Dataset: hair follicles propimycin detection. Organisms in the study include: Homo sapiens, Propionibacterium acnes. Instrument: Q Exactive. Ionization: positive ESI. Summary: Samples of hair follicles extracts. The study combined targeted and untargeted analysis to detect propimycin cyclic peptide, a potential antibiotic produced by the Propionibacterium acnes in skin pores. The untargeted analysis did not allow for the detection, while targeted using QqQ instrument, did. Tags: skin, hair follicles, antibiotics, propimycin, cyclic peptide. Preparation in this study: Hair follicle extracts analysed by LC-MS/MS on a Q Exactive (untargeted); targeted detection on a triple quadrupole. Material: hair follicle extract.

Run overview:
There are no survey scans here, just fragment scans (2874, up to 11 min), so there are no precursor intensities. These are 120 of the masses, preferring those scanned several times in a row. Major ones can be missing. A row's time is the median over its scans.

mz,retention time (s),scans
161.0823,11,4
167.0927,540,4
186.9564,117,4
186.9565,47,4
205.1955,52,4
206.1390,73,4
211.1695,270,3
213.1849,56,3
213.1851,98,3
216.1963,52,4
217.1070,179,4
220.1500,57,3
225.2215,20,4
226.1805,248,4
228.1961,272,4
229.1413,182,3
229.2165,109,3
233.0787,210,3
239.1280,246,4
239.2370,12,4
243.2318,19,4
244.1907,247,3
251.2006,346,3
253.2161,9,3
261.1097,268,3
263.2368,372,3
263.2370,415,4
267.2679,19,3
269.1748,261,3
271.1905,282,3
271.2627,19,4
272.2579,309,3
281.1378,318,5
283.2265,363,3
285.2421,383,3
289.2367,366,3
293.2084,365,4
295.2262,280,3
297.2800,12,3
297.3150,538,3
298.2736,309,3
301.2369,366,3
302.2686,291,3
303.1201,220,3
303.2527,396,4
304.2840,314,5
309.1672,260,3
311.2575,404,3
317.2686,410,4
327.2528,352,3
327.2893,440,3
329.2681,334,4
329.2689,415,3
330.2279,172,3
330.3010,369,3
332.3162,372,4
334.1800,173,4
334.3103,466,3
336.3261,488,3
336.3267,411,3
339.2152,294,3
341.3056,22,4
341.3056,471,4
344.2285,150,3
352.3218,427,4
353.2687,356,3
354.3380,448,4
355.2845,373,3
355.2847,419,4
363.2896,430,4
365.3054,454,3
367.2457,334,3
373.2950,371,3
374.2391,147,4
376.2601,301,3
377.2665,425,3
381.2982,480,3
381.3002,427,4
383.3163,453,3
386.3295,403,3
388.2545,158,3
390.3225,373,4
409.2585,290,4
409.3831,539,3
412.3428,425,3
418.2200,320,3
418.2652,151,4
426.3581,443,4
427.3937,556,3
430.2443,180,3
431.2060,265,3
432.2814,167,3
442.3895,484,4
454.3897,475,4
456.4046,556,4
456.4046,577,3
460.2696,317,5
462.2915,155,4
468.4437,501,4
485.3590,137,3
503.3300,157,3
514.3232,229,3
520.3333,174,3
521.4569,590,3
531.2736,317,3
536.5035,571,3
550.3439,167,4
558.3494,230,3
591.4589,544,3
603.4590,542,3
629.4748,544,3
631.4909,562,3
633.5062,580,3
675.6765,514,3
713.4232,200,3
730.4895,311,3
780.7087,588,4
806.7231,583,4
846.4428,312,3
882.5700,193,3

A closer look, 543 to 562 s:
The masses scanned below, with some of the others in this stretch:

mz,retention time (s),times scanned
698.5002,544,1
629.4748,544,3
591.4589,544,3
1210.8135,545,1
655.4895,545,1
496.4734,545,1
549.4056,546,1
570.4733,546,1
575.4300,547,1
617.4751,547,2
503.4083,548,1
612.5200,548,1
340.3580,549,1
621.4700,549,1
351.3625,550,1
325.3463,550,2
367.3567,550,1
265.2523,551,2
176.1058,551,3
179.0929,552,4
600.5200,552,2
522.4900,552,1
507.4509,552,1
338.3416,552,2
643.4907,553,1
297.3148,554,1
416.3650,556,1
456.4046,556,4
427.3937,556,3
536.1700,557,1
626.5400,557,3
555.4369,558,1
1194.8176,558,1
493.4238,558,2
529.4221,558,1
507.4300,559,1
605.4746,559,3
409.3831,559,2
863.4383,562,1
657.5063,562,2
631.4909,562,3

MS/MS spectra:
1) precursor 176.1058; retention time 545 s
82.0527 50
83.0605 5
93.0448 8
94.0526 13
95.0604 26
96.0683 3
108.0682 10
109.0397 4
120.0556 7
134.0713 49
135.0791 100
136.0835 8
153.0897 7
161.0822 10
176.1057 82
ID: Formula: undetermined. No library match.

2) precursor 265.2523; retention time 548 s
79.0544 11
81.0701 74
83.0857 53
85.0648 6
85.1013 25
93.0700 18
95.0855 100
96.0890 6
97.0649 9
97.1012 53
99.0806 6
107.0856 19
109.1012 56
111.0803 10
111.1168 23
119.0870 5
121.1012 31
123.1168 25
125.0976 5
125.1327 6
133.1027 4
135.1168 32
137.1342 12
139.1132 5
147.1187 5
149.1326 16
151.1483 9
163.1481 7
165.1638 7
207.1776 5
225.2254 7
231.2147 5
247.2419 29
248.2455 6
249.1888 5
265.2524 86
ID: Composition C18H33O+; not identified further.
Peaks: 79.0544 C6H7+; 81.0701 C6H9+; 83.0857 C6H11+; 85.0648 C5H9O+; 85.1013 C6H13+; 93.0700 C7H9+; 95.0855 C7H11+; 97.0649 C6H9O+; 97.1012 C7H13+; 99.0806 C6H11O+; 107.0856 C8H11+; 109.1012 C8H13+; 111.0803 C7H11O+; 111.1168 C8H15+; 125.1327 C9H17+; 151.1483 C11H19+; 163.1481 C12H19+; 165.1638 C12H21+; 247.2419 C18H31+; 265.2524 C18H33O+ (precursor)

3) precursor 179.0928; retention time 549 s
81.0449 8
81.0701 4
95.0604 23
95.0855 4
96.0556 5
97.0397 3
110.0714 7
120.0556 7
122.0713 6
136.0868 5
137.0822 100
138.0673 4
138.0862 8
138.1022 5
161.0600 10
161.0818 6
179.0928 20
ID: Composition C8H11N4O+; not identified further.
Peaks: 81.0449 C4H5N2+; 81.0701 C6H9+; 95.0604 C5H7N2+; 96.0556 C4H6N3+; 110.0714 C5H8N3+; 120.0556 C6H6N3+; 122.0713 C6H8N3+; 136.0868 C7H10N3+; 137.0822 C6H9N4+; 161.0818 C8H9N4+; 179.0928 C8H11N4O+ (precursor)

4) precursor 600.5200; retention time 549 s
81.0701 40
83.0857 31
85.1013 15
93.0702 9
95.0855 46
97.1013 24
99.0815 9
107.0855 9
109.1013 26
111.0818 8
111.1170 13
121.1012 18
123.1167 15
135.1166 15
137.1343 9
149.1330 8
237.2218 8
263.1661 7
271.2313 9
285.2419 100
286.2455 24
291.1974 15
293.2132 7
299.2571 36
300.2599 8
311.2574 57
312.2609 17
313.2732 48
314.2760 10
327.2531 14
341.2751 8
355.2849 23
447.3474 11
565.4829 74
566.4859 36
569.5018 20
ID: Composition C35H70NO6+; not identified further. Class: Glycerolipids.
Peaks: 81.0701 C6H9+; 83.0857 C6H11+; 85.1013 C6H13+; 93.0702 C7H9+; 95.0855 C7H11+; 97.1013 C7H13+; 107.0855 C8H11+; 109.1013 C8H13+; 111.1170 C8H15+; 237.2218 C16H29O+; 285.2419 C17H33O3+; 299.2571 C18H35O3+; 311.2574 C19H35O3+; 313.2732 C19H37O3+; 327.2531 C19H35O4+; 355.2849 C21H39O4+; 565.4829 C35H65O5+

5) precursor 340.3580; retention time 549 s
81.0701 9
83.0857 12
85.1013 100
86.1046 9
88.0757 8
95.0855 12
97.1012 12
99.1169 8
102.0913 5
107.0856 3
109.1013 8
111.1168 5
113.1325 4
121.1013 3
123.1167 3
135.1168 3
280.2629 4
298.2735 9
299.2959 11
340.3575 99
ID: Tentative composition C22H46NO+.
Peaks: 81.0701 C6H9+; 83.0857 C6H11+; 85.1013 C6H13+; 88.0757 C4H10NO+; 95.0855 C7H11+; 97.1012 C7H13+; 99.1169 C7H15+; 102.0913 C5H12NO+; 109.1013 C8H13+; 111.1168 C8H15+; 340.3575 C22H46NO+ (precursor)

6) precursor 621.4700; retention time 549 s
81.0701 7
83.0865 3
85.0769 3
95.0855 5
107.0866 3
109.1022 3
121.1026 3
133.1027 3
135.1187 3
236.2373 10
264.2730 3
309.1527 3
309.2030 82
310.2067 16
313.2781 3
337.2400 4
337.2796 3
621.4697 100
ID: Tentative composition C35H66NaO7+. This ion alone may not settle the call.
Peaks: 81.0701 C6H9+; 83.0865 C6H11+; 95.0855 C7H11+; 309.2030 C16H30NaO4+; 621.4697 C35H66NaO7+ (precursor)

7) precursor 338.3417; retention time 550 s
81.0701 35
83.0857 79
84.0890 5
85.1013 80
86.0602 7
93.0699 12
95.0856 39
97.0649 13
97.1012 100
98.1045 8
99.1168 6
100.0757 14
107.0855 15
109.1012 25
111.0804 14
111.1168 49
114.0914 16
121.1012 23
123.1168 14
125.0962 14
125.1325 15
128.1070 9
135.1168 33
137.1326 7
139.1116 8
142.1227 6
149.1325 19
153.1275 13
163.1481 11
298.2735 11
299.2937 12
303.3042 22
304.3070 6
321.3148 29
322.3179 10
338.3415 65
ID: Composition C22H44NO+; not identified further.
Peaks: 81.0701 C6H9+; 83.0857 C6H11+; 85.1013 C6H13+; 86.0602 C4H8NO+; 93.0699 C7H9+; 95.0856 C7H11+; 97.0649 C6H9O+; 97.1012 C7H13+; 99.1168 C7H15+; 100.0757 C5H10NO+; 107.0855 C8H11+; 109.1012 C8H13+; 111.0804 C7H11O+; 111.1168 C8H15+; 114.0914 C6H12NO+; 125.0962 C8H13O+; 125.1325 C9H17+; 128.1070 C7H14NO+; 137.1326 C10H17+; 139.1116 C9H15O+; 142.1227 C8H16NO+; 153.1275 C10H17O+; 163.1481 C12H19+; 303.3042 C22H39+; 321.3148 C22H41O+; 338.3415 C22H44NO+ (precursor)

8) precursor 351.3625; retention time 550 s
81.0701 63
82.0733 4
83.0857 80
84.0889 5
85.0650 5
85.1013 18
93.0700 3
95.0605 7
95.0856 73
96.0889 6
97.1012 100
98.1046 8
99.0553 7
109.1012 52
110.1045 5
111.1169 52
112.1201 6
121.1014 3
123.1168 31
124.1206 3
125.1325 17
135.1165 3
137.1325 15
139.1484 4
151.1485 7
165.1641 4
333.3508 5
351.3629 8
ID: Composition C24H47O+; not identified further.
Peaks: 81.0701 C6H9+; 83.0857 C6H11+; 85.0650 C5H9O+; 85.1013 C6H13+; 95.0856 C7H11+; 97.1012 C7H13+; 109.1012 C8H13+; 111.1169 C8H15+; 125.1325 C9H17+; 137.1325 C10H17+; 139.1484 C10H19+; 151.1485 C11H19+; 165.1641 C12H21+; 333.3508 C24H45+; 351.3629 C24H47O+ (precursor)

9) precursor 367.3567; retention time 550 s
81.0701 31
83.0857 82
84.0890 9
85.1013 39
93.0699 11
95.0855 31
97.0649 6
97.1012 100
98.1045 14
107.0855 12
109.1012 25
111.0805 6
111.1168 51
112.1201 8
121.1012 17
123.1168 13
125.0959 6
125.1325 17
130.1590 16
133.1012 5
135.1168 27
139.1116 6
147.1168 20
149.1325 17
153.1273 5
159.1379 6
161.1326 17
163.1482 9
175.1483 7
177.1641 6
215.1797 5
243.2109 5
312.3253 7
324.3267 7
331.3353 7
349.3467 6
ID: Tentatively the lipid FA 24:1 (C24H46O2, [M+H]+).
Peaks: 81.0701 C6H9+; 83.0857 C6H11+; 85.1013 C6H13+; 93.0699 C7H9+; 95.0855 C7H11+; 97.0649 C6H9O+; 97.1012 C7H13+; 107.0855 C8H11+; 109.1012 C8H13+; 111.0805 C7H11O+; 111.1168 C8H15+; 125.0959 C8H13O+; 125.1325 C9H17+; 133.1012 C10H13+; 139.1116 C9H15O+; 147.1168 C11H15+; 153.1273 C10H17O+; 159.1379 C9H19O2+; 161.1326 C12H17+; 163.1482 C12H19+; 175.1483 C13H19+; 177.1641 C13H21+; 331.3353 C24H43+; 349.3467 C24H45O+

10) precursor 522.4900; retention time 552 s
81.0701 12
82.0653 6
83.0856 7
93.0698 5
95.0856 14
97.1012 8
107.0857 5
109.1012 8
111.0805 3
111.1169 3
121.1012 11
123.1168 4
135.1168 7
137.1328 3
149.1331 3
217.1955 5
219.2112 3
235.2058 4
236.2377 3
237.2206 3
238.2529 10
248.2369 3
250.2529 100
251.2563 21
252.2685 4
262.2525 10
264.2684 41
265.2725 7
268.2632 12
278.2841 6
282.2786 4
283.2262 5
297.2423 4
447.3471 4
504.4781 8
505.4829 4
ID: [M+H]+ of Cer 33:2;O2, C33H63NO3 (rule-based lipid annotation). Sum composition; the individual chains are not resolved.
Peaks: 81.0701 C6H9+; 82.0653 C5H8N+; 83.0856 C6H11+; 93.0698 C7H9+; 95.0856 C7H11+; 97.1012 C7H13+; 107.0857 C8H11+; 109.1012 C8H13+; 217.1955 C16H25+; 238.2529 C16H32N+; 250.2529 C17H32N+; 262.2525 C18H32N+; 264.2684 C18H34N+; 268.2632 C17H34NO+; 278.2841 C19H36N+; 282.2786 C18H36NO+; 283.2262 C17H31O3+; 504.4781 C33H62NO2+

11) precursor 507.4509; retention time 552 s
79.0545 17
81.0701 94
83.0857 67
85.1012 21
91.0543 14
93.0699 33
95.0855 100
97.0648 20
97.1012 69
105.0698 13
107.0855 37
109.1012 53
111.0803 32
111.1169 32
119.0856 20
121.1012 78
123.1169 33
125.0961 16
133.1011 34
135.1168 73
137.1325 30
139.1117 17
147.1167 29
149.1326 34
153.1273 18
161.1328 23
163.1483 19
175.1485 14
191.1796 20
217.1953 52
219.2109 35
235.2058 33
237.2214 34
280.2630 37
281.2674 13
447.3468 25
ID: Formula candidates: C31H59N2O3+, score 0.51. Under C31H59N2O3+: assigned product ions: 280.2630 C18H34NO+, 237.2214 C16H29O+, 235.2058 C16H27O+, 219.2109 C16H27+, 217.1953 C16H25+, 191.1796 C14H23+, 175.1485 C13H19+, 163.1483 C12H19+, 161.1328 C12H17+, 153.1273 C10H17O+, 147.1167 C11H15+, 139.1117 C9H15O+, 137.1325 C10H17+, 133.1011 C10H13+, 125.0961 C8H13O+, 119.0856 C9H11+, 111.1169 C8H15+, 111.0803 C7H11O+, 109.1012 C8H13+, 107.0855 C8H11+, 105.0698 C8H9+, 97.1012 C7H13+, 97.0648 C6H9O+, 95.0855 C7H11+, 93.0699 C7H9+, 91.0543 C7H7+, 85.1012 C6H13+, 83.0857 C6H11+, 81.0701 C6H9+, 79.0545 C6H7+. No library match.

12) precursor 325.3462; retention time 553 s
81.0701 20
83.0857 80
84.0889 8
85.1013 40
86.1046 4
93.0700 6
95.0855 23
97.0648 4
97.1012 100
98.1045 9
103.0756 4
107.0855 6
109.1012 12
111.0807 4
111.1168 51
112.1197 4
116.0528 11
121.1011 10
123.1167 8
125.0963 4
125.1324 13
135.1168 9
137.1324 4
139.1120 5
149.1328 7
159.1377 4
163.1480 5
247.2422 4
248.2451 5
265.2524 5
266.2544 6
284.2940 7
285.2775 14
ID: Tentatively the lipid FOH 22:1 (C22H44O, [M+H]+).
Peaks: 81.0701 C6H9+; 83.0857 C6H11+; 85.1013 C6H13+; 95.0855 C7H11+; 97.1012 C7H13+; 109.1012 C8H13+; 111.1168 C8H15+; 125.1324 C9H17+

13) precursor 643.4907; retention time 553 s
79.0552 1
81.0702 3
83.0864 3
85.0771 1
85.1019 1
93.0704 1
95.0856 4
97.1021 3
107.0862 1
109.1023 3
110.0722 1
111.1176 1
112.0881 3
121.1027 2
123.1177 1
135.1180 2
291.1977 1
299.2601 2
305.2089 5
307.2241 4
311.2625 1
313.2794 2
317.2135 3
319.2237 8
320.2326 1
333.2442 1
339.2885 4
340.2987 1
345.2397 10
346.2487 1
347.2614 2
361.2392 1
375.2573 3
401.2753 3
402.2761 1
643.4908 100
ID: Tentative composition C38H68NaO6+.
Peaks: 79.0552 C6H7+; 81.0702 C6H9+; 83.0864 C6H11+; 85.1019 C6H13+; 93.0704 C7H9+; 95.0856 C7H11+; 97.1021 C7H13+; 107.0862 C8H11+; 111.1176 C8H15+; 305.2089 C17H30NaO3+; 307.2241 C17H32NaO3+; 319.2237 C18H32NaO3+; 333.2442 C21H33O3+; 345.2397 C20H34NaO3+; 361.2392 C22H33O4+; 643.4908 C38H68NaO6+ (precursor)

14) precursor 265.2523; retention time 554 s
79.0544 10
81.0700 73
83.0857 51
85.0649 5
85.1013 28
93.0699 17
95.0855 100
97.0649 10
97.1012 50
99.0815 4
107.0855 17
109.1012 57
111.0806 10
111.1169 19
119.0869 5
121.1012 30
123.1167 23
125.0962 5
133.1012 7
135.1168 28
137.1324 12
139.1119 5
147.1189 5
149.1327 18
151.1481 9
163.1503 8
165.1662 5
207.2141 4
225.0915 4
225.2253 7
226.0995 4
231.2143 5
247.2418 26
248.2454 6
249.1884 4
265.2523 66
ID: Composition C18H33O+; not identified further.
Peaks: 79.0544 C6H7+; 81.0700 C6H9+; 83.0857 C6H11+; 85.0649 C5H9O+; 85.1013 C6H13+; 93.0699 C7H9+; 95.0855 C7H11+; 97.0649 C6H9O+; 97.1012 C7H13+; 99.0815 C6H11O+; 107.0855 C8H11+; 109.1012 C8H13+; 111.0806 C7H11O+; 111.1169 C8H15+; 125.0962 C8H13O+; 133.1012 C10H13+; 137.1324 C10H17+; 139.1119 C9H15O+; 151.1481 C11H19+; 247.2418 C18H31+; 265.2523 C18H33O+ (precursor)

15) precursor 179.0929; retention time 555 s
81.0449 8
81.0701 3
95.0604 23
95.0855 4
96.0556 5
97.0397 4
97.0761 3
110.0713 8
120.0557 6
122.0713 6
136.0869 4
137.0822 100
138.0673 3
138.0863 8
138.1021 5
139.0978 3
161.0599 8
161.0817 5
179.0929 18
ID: Composition C8H11N4O+; not identified further.
Peaks: 81.0449 C4H5N2+; 95.0604 C5H7N2+; 96.0556 C4H6N3+; 110.0713 C5H8N3+; 120.0557 C6H6N3+; 122.0713 C6H8N3+; 136.0869 C7H10N3+; 137.0822 C6H9N4+; 161.0817 C8H9N4+; 179.0929 C8H11N4O+ (precursor)

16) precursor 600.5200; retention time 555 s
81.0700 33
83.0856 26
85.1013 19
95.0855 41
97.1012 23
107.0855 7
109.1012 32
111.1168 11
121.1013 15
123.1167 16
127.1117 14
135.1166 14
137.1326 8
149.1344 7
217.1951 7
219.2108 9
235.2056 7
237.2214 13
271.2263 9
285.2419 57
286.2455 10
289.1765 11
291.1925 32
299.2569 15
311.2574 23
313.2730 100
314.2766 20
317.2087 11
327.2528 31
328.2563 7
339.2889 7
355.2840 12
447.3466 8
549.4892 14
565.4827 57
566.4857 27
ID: Tentative composition C35H70NO6+.
Peaks: 81.0700 C6H9+; 83.0856 C6H11+; 85.1013 C6H13+; 95.0855 C7H11+; 97.1012 C7H13+; 107.0855 C8H11+; 109.1012 C8H13+; 111.1168 C8H15+; 127.1117 C8H15O+; 137.1326 C10H17+; 217.1951 C16H25+; 219.2108 C16H27+; 235.2056 C16H27O+; 237.2214 C16H29O+; 271.2263 C16H31O3+; 285.2419 C17H33O3+; 299.2569 C18H35O3+; 311.2574 C19H35O3+; 313.2730 C19H37O3+; 327.2528 C19H35O4+; 339.2889 C21H39O3+; 355.2840 C21H39O4+; 565.4827 C35H65O5+

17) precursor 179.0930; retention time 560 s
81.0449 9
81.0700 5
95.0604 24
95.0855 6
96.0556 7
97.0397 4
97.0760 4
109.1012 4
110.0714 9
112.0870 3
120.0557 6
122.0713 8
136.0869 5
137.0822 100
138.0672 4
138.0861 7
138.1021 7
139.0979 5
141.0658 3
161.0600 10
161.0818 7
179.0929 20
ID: Composition C8H11N4O+; not identified further.
Peaks: 81.0449 C4H5N2+; 81.0700 C6H9+; 95.0604 C5H7N2+; 96.0556 C4H6N3+; 110.0714 C5H8N3+; 120.0557 C6H6N3+; 122.0713 C6H8N3+; 136.0869 C7H10N3+; 137.0822 C6H9N4+; 161.0818 C8H9N4+; 179.0929 C8H11N4O+ (precursor)

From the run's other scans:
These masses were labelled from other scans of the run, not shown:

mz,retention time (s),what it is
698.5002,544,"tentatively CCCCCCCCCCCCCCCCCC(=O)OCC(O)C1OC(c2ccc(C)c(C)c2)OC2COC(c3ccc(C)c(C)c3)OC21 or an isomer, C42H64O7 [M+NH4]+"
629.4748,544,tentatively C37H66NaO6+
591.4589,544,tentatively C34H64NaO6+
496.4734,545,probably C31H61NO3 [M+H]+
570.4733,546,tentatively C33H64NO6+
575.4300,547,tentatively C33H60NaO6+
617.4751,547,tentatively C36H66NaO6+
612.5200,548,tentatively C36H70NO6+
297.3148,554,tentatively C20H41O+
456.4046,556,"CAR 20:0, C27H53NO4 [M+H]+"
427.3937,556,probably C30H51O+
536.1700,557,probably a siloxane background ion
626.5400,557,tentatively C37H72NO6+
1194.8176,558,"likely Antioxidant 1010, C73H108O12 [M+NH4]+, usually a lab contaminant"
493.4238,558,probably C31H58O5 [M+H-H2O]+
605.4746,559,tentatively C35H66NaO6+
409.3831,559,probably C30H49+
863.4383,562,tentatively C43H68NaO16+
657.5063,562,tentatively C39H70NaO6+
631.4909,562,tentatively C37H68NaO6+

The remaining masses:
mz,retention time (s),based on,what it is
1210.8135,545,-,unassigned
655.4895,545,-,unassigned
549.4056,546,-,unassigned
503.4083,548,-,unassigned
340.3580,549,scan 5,tentatively C22H46NO+
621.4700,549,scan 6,tentatively C35H66NaO7+
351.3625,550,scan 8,C24H47O+
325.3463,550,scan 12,"tentatively FOH 22:1, C22H44O [M+H]+"
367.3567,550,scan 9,"tentatively FA 24:1, C24H46O2 [M+H]+"
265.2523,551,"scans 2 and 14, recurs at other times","C18H33O+ (perhaps background, or a peak's tail)"
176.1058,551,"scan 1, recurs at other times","unassigned (perhaps background, or a peak's tail)"
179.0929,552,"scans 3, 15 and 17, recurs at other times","C8H11N4O+ (perhaps background, or a peak's tail)"
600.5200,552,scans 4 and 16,C35H70NO6+
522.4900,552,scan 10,"Cer 33:2;O2, C33H63NO3 [M+H]+"
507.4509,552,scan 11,unassigned
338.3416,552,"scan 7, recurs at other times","C22H44NO+ (perhaps background, or a peak's tail)"
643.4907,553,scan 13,tentatively C38H68NaO6+
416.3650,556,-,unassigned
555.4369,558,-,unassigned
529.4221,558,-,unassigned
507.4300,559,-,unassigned